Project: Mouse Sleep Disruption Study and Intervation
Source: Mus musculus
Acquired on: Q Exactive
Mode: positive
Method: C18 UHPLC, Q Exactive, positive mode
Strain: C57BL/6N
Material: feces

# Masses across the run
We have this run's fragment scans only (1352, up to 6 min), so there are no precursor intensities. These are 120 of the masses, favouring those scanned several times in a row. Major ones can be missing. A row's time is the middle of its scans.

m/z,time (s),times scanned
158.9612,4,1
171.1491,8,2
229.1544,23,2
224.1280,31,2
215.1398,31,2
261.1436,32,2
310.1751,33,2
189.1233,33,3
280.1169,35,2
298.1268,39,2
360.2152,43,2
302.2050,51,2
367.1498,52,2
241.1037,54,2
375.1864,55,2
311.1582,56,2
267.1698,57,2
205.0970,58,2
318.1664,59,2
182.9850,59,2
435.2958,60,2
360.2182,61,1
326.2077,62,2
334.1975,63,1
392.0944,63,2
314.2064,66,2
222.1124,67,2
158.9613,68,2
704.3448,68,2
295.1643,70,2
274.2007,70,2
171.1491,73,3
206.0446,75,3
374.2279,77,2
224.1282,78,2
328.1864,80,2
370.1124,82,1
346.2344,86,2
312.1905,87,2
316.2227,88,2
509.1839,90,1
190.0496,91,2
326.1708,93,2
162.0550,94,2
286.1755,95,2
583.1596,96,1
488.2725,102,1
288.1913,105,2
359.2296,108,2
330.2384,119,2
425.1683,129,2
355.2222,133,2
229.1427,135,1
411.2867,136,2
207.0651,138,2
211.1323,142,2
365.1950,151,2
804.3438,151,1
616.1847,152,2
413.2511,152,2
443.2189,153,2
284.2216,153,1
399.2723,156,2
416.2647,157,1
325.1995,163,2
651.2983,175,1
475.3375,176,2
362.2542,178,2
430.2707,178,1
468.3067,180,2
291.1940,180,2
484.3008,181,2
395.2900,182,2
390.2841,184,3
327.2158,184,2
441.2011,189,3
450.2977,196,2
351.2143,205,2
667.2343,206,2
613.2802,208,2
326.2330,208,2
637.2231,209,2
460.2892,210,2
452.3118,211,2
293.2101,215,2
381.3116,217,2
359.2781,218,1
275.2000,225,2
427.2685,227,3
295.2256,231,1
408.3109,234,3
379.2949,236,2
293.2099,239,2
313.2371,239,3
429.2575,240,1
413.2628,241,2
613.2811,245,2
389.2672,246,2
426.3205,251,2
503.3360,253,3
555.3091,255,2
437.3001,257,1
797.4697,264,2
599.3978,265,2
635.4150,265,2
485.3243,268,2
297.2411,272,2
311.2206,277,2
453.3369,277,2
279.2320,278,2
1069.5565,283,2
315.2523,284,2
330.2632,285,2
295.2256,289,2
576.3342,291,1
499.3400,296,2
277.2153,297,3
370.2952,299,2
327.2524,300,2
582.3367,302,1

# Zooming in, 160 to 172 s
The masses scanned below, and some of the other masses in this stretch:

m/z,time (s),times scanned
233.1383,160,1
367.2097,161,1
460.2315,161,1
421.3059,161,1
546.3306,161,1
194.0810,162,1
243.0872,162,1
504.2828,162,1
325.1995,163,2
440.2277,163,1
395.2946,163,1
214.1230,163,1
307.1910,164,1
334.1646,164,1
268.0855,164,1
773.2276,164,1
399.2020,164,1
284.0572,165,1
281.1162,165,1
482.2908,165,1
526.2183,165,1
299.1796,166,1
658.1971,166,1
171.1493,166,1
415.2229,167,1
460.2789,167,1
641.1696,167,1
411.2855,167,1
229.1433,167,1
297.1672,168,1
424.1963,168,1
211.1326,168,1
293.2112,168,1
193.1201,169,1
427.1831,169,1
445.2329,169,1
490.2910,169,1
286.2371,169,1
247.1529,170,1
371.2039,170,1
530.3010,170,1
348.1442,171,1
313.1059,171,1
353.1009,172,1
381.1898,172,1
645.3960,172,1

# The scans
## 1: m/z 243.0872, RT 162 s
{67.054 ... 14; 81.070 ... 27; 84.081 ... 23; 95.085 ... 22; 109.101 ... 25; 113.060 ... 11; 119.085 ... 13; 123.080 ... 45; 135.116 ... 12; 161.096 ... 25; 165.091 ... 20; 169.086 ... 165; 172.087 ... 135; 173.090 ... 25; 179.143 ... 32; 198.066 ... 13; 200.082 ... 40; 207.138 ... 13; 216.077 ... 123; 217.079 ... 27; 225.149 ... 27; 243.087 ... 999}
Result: Ion formula C12H11N4O2+; adduct and structure open.

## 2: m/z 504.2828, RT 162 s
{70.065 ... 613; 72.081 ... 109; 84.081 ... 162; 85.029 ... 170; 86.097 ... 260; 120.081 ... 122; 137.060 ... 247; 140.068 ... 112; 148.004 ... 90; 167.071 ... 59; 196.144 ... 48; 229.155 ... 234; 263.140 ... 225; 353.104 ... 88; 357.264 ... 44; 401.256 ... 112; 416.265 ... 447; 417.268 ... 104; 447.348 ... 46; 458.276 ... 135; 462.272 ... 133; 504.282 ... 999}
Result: C25H38N5O6+; most likely C25H37N5O6 as [M+H]+. No structure assigned. A better scan would help confirm this.
Peaks:
  70.065 C4H8N+
  72.081 C4H10N+
  84.081 C5H10N+
  85.029 C4H5O2+
  86.097 C5H12N+
  120.081 C8H10N+
  137.060 C8H9O2+
  140.068 C5H8N4O+•
  167.071 C9H11O3+
  196.144 C10H18N3O+
  229.155 C11H21N2O3+
  263.140 C14H19N2O3+
  416.265 C22H34N5O3+ (C3H4O3 lost)
  458.276 C24H36N5O4+ (CH2O2 lost)
  462.272 C23H36N5O5+ (C2H2O lost)
  504.282 C25H38N5O6+ (precursor)
Ranked candidates for C25H37N5O6 [M+H]+:
  CCC(C)C(NC(=O)C(N)CCC(N)=O)C(=O)N1CCCC1C(=O)NC(Cc1ccccc1)C(=O)O (in silico), p=0.10
  none of these, p=0.90

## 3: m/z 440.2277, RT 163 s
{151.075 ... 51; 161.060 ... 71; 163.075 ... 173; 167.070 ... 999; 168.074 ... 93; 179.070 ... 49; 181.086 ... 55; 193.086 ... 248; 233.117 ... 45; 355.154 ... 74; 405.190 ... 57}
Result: [M+NH4]+ of C22H30O8; best candidate, uncertain: 5,5'-Dimethoxysecoisolariciresinol, COc1cc(CC(CO)C(CO)Cc2cc(OC)c(O)c(OC)c2)cc(OC)c1O. Class: Dibenzylbutane lignans.
Peaks:
  151.075 C9H11O2+
  161.060 C10H9O2+
  163.075 C10H11O2+
  167.070 C9H11O3+
  179.070 C10H11O3+
  181.086 C10H13O3+
  193.086 C11H13O3+
  233.117 C14H17O3+
  355.154 C21H23O5+
  405.190 C22H29O7+ (H2O + NH3 lost)
Ranked candidates for C22H30O8 [M+NH4]+:
  5,5'-Dimethoxysecoisolariciresinol, COc1cc(CC(CO)C(CO)Cc2cc(OC)c(O)c(OC)c2)cc(OC)c1O, p=0.53
  none of these, p=0.47

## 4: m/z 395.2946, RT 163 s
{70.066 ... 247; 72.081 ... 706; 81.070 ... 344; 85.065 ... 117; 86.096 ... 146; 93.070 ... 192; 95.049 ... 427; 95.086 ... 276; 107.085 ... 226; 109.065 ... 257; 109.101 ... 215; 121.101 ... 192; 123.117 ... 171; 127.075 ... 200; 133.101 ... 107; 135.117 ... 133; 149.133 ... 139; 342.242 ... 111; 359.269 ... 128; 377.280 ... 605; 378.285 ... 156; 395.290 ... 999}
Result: Small ions: 149.133 C11H17+, 135.117 C10H15+, 133.101 C10H13+, 123.117 C9H15+, 121.101 C9H13+, 109.101 C8H13+, 107.085 C8H11+, 95.086 C7H11+, 93.070 C7H9+, 86.096 C5H12N+, 81.070 C6H9+, 72.081 C4H10N+, 70.066 C4H8N+. Often a marker: 86.096 (leucine or isoleucine immonium), 70.066 (proline immonium); isomers are possible.

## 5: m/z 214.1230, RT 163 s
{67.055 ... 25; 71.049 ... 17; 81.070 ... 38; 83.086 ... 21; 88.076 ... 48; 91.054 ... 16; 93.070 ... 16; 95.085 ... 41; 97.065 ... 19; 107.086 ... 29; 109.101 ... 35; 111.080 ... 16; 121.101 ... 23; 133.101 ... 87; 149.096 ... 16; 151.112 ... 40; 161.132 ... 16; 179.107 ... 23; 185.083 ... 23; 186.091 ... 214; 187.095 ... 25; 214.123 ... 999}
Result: Tentative composition C14H16NO+.
Peaks:
  67.055 C5H7+ (C9H9NO lost)
  71.049 C4H7O+ (C10H9N lost)
  81.070 C6H9+ (C8H7NO lost)
  83.086 C6H11+ (C8H5NO lost)
  88.076 C4H10NO+ (C10H6 lost)
  91.054 C7H7+ (C7H9NO lost)
  93.070 C7H9+ (C7H7NO lost)
  95.085 C7H11+ (C7H5NO lost)
  97.065 C6H9O+ (C8H7N lost)
  107.086 C8H11+ (C6H5NO lost)
  109.101 C8H13+ (C6H3NO lost)
  111.080 C7H11O+ (C7H5N lost)
  121.101 C9H13+ (C5H3NO lost)
  133.101 C10H13+ (C4H3NO lost)
  149.096 C10H13O+ (C4H3N lost)
  185.083 C12H11NO+•
  186.091 C12H12NO+ (C2H4 lost)
  214.123 C14H16NO+ (precursor)

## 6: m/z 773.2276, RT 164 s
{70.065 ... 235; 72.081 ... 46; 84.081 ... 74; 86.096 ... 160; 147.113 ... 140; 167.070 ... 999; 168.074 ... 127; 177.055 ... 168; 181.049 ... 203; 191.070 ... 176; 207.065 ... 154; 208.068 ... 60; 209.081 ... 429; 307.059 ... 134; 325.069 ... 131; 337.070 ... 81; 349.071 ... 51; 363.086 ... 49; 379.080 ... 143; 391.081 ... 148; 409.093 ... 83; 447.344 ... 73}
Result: Small ions: 147.113 C6H15N2O2+, 86.096 C5H12N+, 84.081 C5H10N+, 70.065 C4H8N+. Often a marker: 86.096 (leucine or isoleucine immonium), 70.065 (proline immonium); isomers are possible.

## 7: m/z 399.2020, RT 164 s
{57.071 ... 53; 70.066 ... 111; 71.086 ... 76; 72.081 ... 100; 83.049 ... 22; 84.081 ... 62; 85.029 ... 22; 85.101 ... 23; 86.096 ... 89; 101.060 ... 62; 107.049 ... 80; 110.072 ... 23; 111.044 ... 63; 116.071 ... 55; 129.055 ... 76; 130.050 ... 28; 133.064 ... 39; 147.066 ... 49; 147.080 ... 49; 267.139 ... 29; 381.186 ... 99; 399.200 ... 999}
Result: Small ions: 130.050 C5H8NO3+, 129.055 C6H9O3+, 116.071 C5H10NO2+, 111.044 C6H7O2+, 107.049 C7H7O+, 101.060 C5H9O2+, 86.096 C5H12N+, 85.101 C6H13+, 85.029 C4H5O2+, 84.081 C5H10N+, 72.081 C4H10N+, 71.086 C5H11+, 70.066 C4H8N+, 57.071 C4H9+. Often a marker: 86.096 (leucine or isoleucine immonium), 84.081 (lysine or pipecolate immonium), 70.066 (proline immonium); isomers are possible.

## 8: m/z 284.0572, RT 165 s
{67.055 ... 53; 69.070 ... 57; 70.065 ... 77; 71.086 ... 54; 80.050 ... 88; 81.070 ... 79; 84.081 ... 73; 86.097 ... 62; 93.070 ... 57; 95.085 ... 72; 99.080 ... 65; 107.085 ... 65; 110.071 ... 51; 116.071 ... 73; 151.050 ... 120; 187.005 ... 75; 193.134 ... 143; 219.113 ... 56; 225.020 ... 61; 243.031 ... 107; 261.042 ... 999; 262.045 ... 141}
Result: Small ions: 116.071 C5H10NO2+, 107.085 C8H11+, 95.085 C7H11+, 93.070 C7H9+, 84.081 C5H10N+, 81.070 C6H9+, 80.050 C5H6N+, 71.086 C5H11+, 70.065 C4H8N+, 69.070 C5H9+, 67.055 C5H7+.

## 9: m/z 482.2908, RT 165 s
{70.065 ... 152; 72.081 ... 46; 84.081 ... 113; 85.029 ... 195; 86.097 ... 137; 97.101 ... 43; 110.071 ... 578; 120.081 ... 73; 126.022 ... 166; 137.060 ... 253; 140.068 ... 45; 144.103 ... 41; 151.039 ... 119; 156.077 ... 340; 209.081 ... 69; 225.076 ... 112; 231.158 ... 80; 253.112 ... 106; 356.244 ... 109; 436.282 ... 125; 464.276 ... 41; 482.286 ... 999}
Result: Small ions: 144.103 C7H14NO2+, 120.081 C8H10N+, 97.101 C7H13+, 86.097 C5H12N+, 85.029 C4H5O2+, 84.081 C5H10N+, 72.081 C4H10N+, 70.065 C4H8N+. Often a marker: 86.097 (leucine or isoleucine immonium), 84.081 (lysine or pipecolate immonium), 70.065 (proline immonium); isomers are possible.

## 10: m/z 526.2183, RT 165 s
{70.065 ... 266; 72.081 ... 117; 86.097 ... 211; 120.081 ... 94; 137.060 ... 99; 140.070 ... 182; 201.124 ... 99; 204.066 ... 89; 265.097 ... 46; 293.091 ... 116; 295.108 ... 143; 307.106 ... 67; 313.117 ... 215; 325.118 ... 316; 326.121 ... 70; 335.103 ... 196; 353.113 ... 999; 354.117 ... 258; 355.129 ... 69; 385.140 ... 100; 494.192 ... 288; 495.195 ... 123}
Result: Tentative composition C27H32N3O8+.
Peaks:
  70.065 C4H8N+
  72.081 C4H10N+
  86.097 C5H12N+
  120.081 C8H10N+
  137.060 C8H9O2+
  140.070 C7H10NO2+
  201.124 C9H17N2O3+
  204.066 C11H10NO3+
  265.097 C16H13N2O2+
  293.091 C17H13N2O3+
  295.108 C17H15N2O3+
  307.106 C18H15N2O3+
  313.117 C17H17N2O4+
  325.118 C18H17N2O4+
  335.103 C19H15N2O4+ (C8H17NO4 lost)
  353.113 C19H17N2O5+ (C8H15NO3 lost)
  355.129 C19H19N2O5+ (C8H13NO3 lost)
  385.140 C20H21N2O6+ (C7H11NO2 lost)
  494.192 C26H28N3O7+ (CH4O lost)

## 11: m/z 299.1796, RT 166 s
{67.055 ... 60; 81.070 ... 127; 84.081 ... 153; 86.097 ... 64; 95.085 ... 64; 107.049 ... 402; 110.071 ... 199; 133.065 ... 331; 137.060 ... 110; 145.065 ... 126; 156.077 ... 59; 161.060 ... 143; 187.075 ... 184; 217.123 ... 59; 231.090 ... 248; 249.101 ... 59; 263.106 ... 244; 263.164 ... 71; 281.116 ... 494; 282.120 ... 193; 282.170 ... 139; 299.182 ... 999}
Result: Small ions: 107.049 C7H7O+, 95.085 C7H11+, 86.097 C5H12N+, 84.081 C5H10N+, 81.070 C6H9+, 67.055 C5H7+. Often a marker: 84.081 (lysine or pipecolate immonium); isomers are possible.

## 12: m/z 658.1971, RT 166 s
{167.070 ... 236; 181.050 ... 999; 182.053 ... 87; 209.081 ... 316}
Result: Tentative composition C28H36NO17+.
Peaks:
  167.070 C9H11O3+
  181.050 C9H9O4+
  209.081 C11H13O4+

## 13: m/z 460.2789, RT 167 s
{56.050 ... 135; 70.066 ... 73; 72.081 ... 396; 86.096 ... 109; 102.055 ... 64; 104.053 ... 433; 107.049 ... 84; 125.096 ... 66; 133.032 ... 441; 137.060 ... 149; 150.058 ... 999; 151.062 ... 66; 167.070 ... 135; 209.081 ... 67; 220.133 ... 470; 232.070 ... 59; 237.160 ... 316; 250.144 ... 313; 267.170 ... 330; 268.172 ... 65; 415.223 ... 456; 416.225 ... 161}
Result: Precursor loses C2H7N to 415.223. Small ions: 125.096 C8H13O+, 102.055 C4H8NO2+, 86.096 C5H12N+, 72.081 C4H10N+, 70.066 C4H8N+, 56.050 C3H6N+.

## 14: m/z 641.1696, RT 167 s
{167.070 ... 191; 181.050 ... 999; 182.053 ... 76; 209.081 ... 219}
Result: Tentative composition C28H33O17+.
Peaks:
  167.070 C9H11O3+
  181.050 C9H9O4+
  209.081 C11H13O4+

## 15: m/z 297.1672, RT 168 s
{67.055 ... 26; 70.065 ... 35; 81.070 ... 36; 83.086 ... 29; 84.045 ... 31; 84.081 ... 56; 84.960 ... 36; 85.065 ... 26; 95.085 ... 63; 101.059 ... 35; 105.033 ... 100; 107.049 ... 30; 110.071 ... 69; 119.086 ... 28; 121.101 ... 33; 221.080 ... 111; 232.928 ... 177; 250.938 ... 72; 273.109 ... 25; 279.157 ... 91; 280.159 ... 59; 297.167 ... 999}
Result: Precursor loses H2O to 279.157. Small ions: 121.101 C9H13+, 119.086 C9H11+, 95.085 C7H11+, 85.065 C5H9O+, 84.081 C5H10N+, 84.045 C4H6NO+, 83.086 C6H11+, 81.070 C6H9+, 70.065 C4H8N+, 67.055 C5H7+. Often a marker: 84.081 (lysine or pipecolate immonium), 84.045 (glutamate or glutamine fragment), 70.065 (proline immonium); isomers are possible.

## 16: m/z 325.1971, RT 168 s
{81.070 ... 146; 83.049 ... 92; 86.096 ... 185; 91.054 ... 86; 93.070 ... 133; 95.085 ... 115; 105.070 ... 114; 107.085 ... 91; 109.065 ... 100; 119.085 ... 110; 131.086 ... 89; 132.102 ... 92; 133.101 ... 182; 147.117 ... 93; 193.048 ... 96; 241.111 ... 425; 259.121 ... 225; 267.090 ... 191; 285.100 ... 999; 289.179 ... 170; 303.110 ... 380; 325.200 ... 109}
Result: Small ions: 147.117 C11H15+, 133.101 C10H13+, 131.086 C10H11+, 119.085 C9H11+, 109.065 C7H9O+, 107.085 C8H11+, 105.070 C8H9+, 95.085 C7H11+, 93.070 C7H9+, 91.054 C7H7+, 86.096 C5H12N+, 83.049 C5H7O+, 81.070 C6H9+. Often a marker: 86.096 (leucine or isoleucine immonium); isomers are possible.

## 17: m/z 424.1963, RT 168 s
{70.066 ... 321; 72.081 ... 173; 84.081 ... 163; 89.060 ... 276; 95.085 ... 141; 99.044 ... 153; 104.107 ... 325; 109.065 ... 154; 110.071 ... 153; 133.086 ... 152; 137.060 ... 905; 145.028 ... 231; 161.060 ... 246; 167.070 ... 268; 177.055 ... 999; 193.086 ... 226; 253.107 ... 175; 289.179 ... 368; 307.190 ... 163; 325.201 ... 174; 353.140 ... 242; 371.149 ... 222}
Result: Tentative composition C21H30NO8+.
Peaks:
  89.060 C4H9O2+
  95.085 C7H11+
  99.044 C5H7O2+
  109.065 C7H9O+
  133.086 C6H13O3+
  137.060 C8H9O2+
  145.028 C9H5O2+
  161.060 C10H9O2+
  167.070 C9H11O3+
  177.055 C10H9O3+
  193.086 C11H13O3+
  253.107 C13H17O5+ (C8H13NO3 lost)
  289.179 C18H25O3+ (C3H5NO5 lost)
  307.190 C18H27O4+ (C3H3NO4 lost)
  325.201 C18H29O5+ (C3HNO3 lost)
  353.140 C21H21O5+
  371.149 C21H23O6+ (2 H2O + NH3 lost)

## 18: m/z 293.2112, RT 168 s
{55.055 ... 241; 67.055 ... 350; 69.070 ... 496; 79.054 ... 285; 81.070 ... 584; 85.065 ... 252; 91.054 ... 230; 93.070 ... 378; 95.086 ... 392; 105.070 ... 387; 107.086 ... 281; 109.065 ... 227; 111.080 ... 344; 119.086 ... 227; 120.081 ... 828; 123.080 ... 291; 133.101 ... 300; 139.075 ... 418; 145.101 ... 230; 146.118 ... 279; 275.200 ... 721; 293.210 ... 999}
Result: Precursor loses H2O to 275.200. Small ions: 145.101 C11H13+, 133.101 C10H13+, 123.080 C8H11O+, 119.086 C9H11+, 109.065 C7H9O+, 107.086 C8H11+, 105.070 C8H9+, 95.086 C7H11+, 93.070 C7H9+, 91.054 C7H7+, 85.065 C5H9O+, 81.070 C6H9+, 79.054 C6H7+, 69.070 C5H9+, 67.055 C5H7+, 55.055 C4H7+. Often a marker: 91.054 (benzyl or tropylium); isomers are possible.

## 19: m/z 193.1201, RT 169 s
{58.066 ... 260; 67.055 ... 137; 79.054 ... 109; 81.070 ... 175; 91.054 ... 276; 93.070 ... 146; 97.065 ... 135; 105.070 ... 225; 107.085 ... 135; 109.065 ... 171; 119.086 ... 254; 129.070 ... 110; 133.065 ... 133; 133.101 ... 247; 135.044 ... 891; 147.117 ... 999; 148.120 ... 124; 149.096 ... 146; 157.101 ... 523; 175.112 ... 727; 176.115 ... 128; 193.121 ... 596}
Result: Small ions: 149.096 C10H13O+, 119.086 C9H11+, 97.065 C6H9O+, 81.070 C6H9+, 67.055 C5H7+, 58.066 C3H8N+.

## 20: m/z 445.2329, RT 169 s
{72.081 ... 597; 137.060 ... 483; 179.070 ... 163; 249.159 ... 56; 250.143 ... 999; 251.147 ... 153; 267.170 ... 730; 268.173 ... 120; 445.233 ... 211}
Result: [M+H]+ of C24H32N2O6; best candidate, uncertain: JBIR-94, COc1cc(CCC(=O)NCCCCNC(=O)CCc2ccc(O)c(OC)c2)ccc1O. Class: Phenols.
Peaks:
  72.081 C4H10N+
  137.060 C8H9O2+
  179.070 C10H11O3+
  249.159 C14H21N2O2+ (C10H12O4 lost)
  250.143 C14H20NO3+ (C10H13NO3 lost)
  267.170 C14H23N2O3+ (C10H10O3 lost)
  445.233 C24H33N2O6+ (precursor)
Ranked candidates for C24H32N2O6 [M+H]+:
  JBIR-94, COc1cc(CCC(=O)NCCCCNC(=O)CCc2ccc(O)c(OC)c2)ccc1O, p=0.70
  none of these, p=0.30

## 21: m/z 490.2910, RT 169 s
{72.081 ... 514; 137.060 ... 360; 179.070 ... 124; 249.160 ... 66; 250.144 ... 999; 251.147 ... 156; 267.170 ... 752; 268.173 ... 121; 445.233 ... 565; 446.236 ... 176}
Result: Tentative composition C26H40N3O6+.
Peaks:
  72.081 C4H10N+
  137.060 C8H9O2+
  179.070 C10H11O3+
  249.160 C14H21N2O2+
  250.144 C14H20NO3+
  267.170 C14H23N2O3+
  445.233 C24H33N2O6+ (C2H7N lost)

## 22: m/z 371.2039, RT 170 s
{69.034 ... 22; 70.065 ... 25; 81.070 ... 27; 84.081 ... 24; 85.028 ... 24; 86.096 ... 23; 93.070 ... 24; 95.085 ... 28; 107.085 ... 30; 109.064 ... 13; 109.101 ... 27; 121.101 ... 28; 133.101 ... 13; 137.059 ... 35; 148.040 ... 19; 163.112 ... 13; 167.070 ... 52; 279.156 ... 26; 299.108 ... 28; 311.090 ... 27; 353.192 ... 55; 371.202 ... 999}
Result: Small ions: 163.112 C11H15O+, 133.101 C10H13+, 121.101 C9H13+, 109.101 C8H13+, 107.085 C8H11+, 95.085 C7H11+, 93.070 C7H9+, 86.096 C5H12N+, 85.028 C4H5O2+, 84.081 C5H10N+, 81.070 C6H9+, 70.065 C4H8N+, 69.034 C4H5O+. Often a marker: 86.096 (leucine or isoleucine immonium), 84.081 (lysine or pipecolate immonium), 70.065 (proline immonium); isomers are possible. Candidate ion formulas, none certain: C14H31N2O9+ 0.14.

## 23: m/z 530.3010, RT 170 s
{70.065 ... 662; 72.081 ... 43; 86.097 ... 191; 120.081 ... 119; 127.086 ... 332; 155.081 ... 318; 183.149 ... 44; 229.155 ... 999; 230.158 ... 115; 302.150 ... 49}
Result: Small ions: 120.081 C8H10N+, 86.097 C5H12N+, 70.065 C4H8N+. Often a marker: 86.097 (leucine or isoleucine immonium), 70.065 (proline immonium); isomers are possible.

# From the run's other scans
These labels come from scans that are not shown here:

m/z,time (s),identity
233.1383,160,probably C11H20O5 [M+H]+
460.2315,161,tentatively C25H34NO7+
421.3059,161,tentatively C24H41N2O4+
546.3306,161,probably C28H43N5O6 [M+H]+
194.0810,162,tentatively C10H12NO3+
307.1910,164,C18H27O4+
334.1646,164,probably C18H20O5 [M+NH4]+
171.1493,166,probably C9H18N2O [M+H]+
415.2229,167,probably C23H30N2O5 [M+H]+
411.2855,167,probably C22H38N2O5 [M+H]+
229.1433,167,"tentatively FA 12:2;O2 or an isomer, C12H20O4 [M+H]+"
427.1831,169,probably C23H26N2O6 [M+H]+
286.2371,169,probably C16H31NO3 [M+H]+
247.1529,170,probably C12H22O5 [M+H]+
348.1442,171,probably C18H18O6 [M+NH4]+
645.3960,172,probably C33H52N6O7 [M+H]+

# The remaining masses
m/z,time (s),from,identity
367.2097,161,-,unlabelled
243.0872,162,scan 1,probably C12H11N4O2+
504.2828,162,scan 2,probably C25H37N5O6 [M+H]+
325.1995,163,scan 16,unlabelled
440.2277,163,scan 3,"tentatively 5,5'-Dimethoxysecoisolariciresinol, C22H30O8 [M+NH4]+"
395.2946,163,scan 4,unlabelled
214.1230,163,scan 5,tentatively C14H16NO+
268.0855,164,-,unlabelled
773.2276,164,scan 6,unlabelled
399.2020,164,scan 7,unlabelled
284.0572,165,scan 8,unlabelled
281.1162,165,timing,probably [M+H-2H2O]+ of the molecule that gives 334.1646 (C18H20O5)
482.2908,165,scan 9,unlabelled
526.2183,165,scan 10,tentatively C27H32N3O8+
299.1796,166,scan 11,unlabelled
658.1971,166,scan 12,tentatively C28H36NO17+
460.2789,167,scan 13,unlabelled
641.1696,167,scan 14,tentatively C28H33O17+
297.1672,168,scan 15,unlabelled
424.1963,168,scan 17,tentatively C21H30NO8+
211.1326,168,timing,probably [M+H-H2O]+ of the molecule that gives 229.1433 (tentatively FA 12:2;O2 or an isomer)
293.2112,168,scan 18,unlabelled
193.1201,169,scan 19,unlabelled
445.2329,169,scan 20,"tentatively JBIR-94, C24H32N2O6 [M+H]+"
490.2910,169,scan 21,tentatively C26H40N3O6+
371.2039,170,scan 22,unlabelled
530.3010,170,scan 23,unlabelled
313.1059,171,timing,probably [M+H-H2O]+ of the molecule that gives 348.1442 (C18H18O6)
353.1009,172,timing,probably [M+Na]+ of the molecule that gives 348.1442 (C18H18O6)
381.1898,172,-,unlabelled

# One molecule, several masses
- At 164 s, 2 masses probably come from one molecule, C18H20O5: 334.1646 [M+NH4]+ and 281.1162 [M+H-2H2O]+.
- At 167 s, 2 masses probably come from one molecule, tentatively FA 12:2;O2 or an isomer (C12H20O4): 229.1433 [M+H]+ and 211.1326 [M+H-H2O]+.
- At 171 s, 3 masses probably come from one molecule, C18H18O6: 348.1442 [M+NH4]+, 353.1009 [M+Na]+ and 313.1059 [M+H-H2O]+.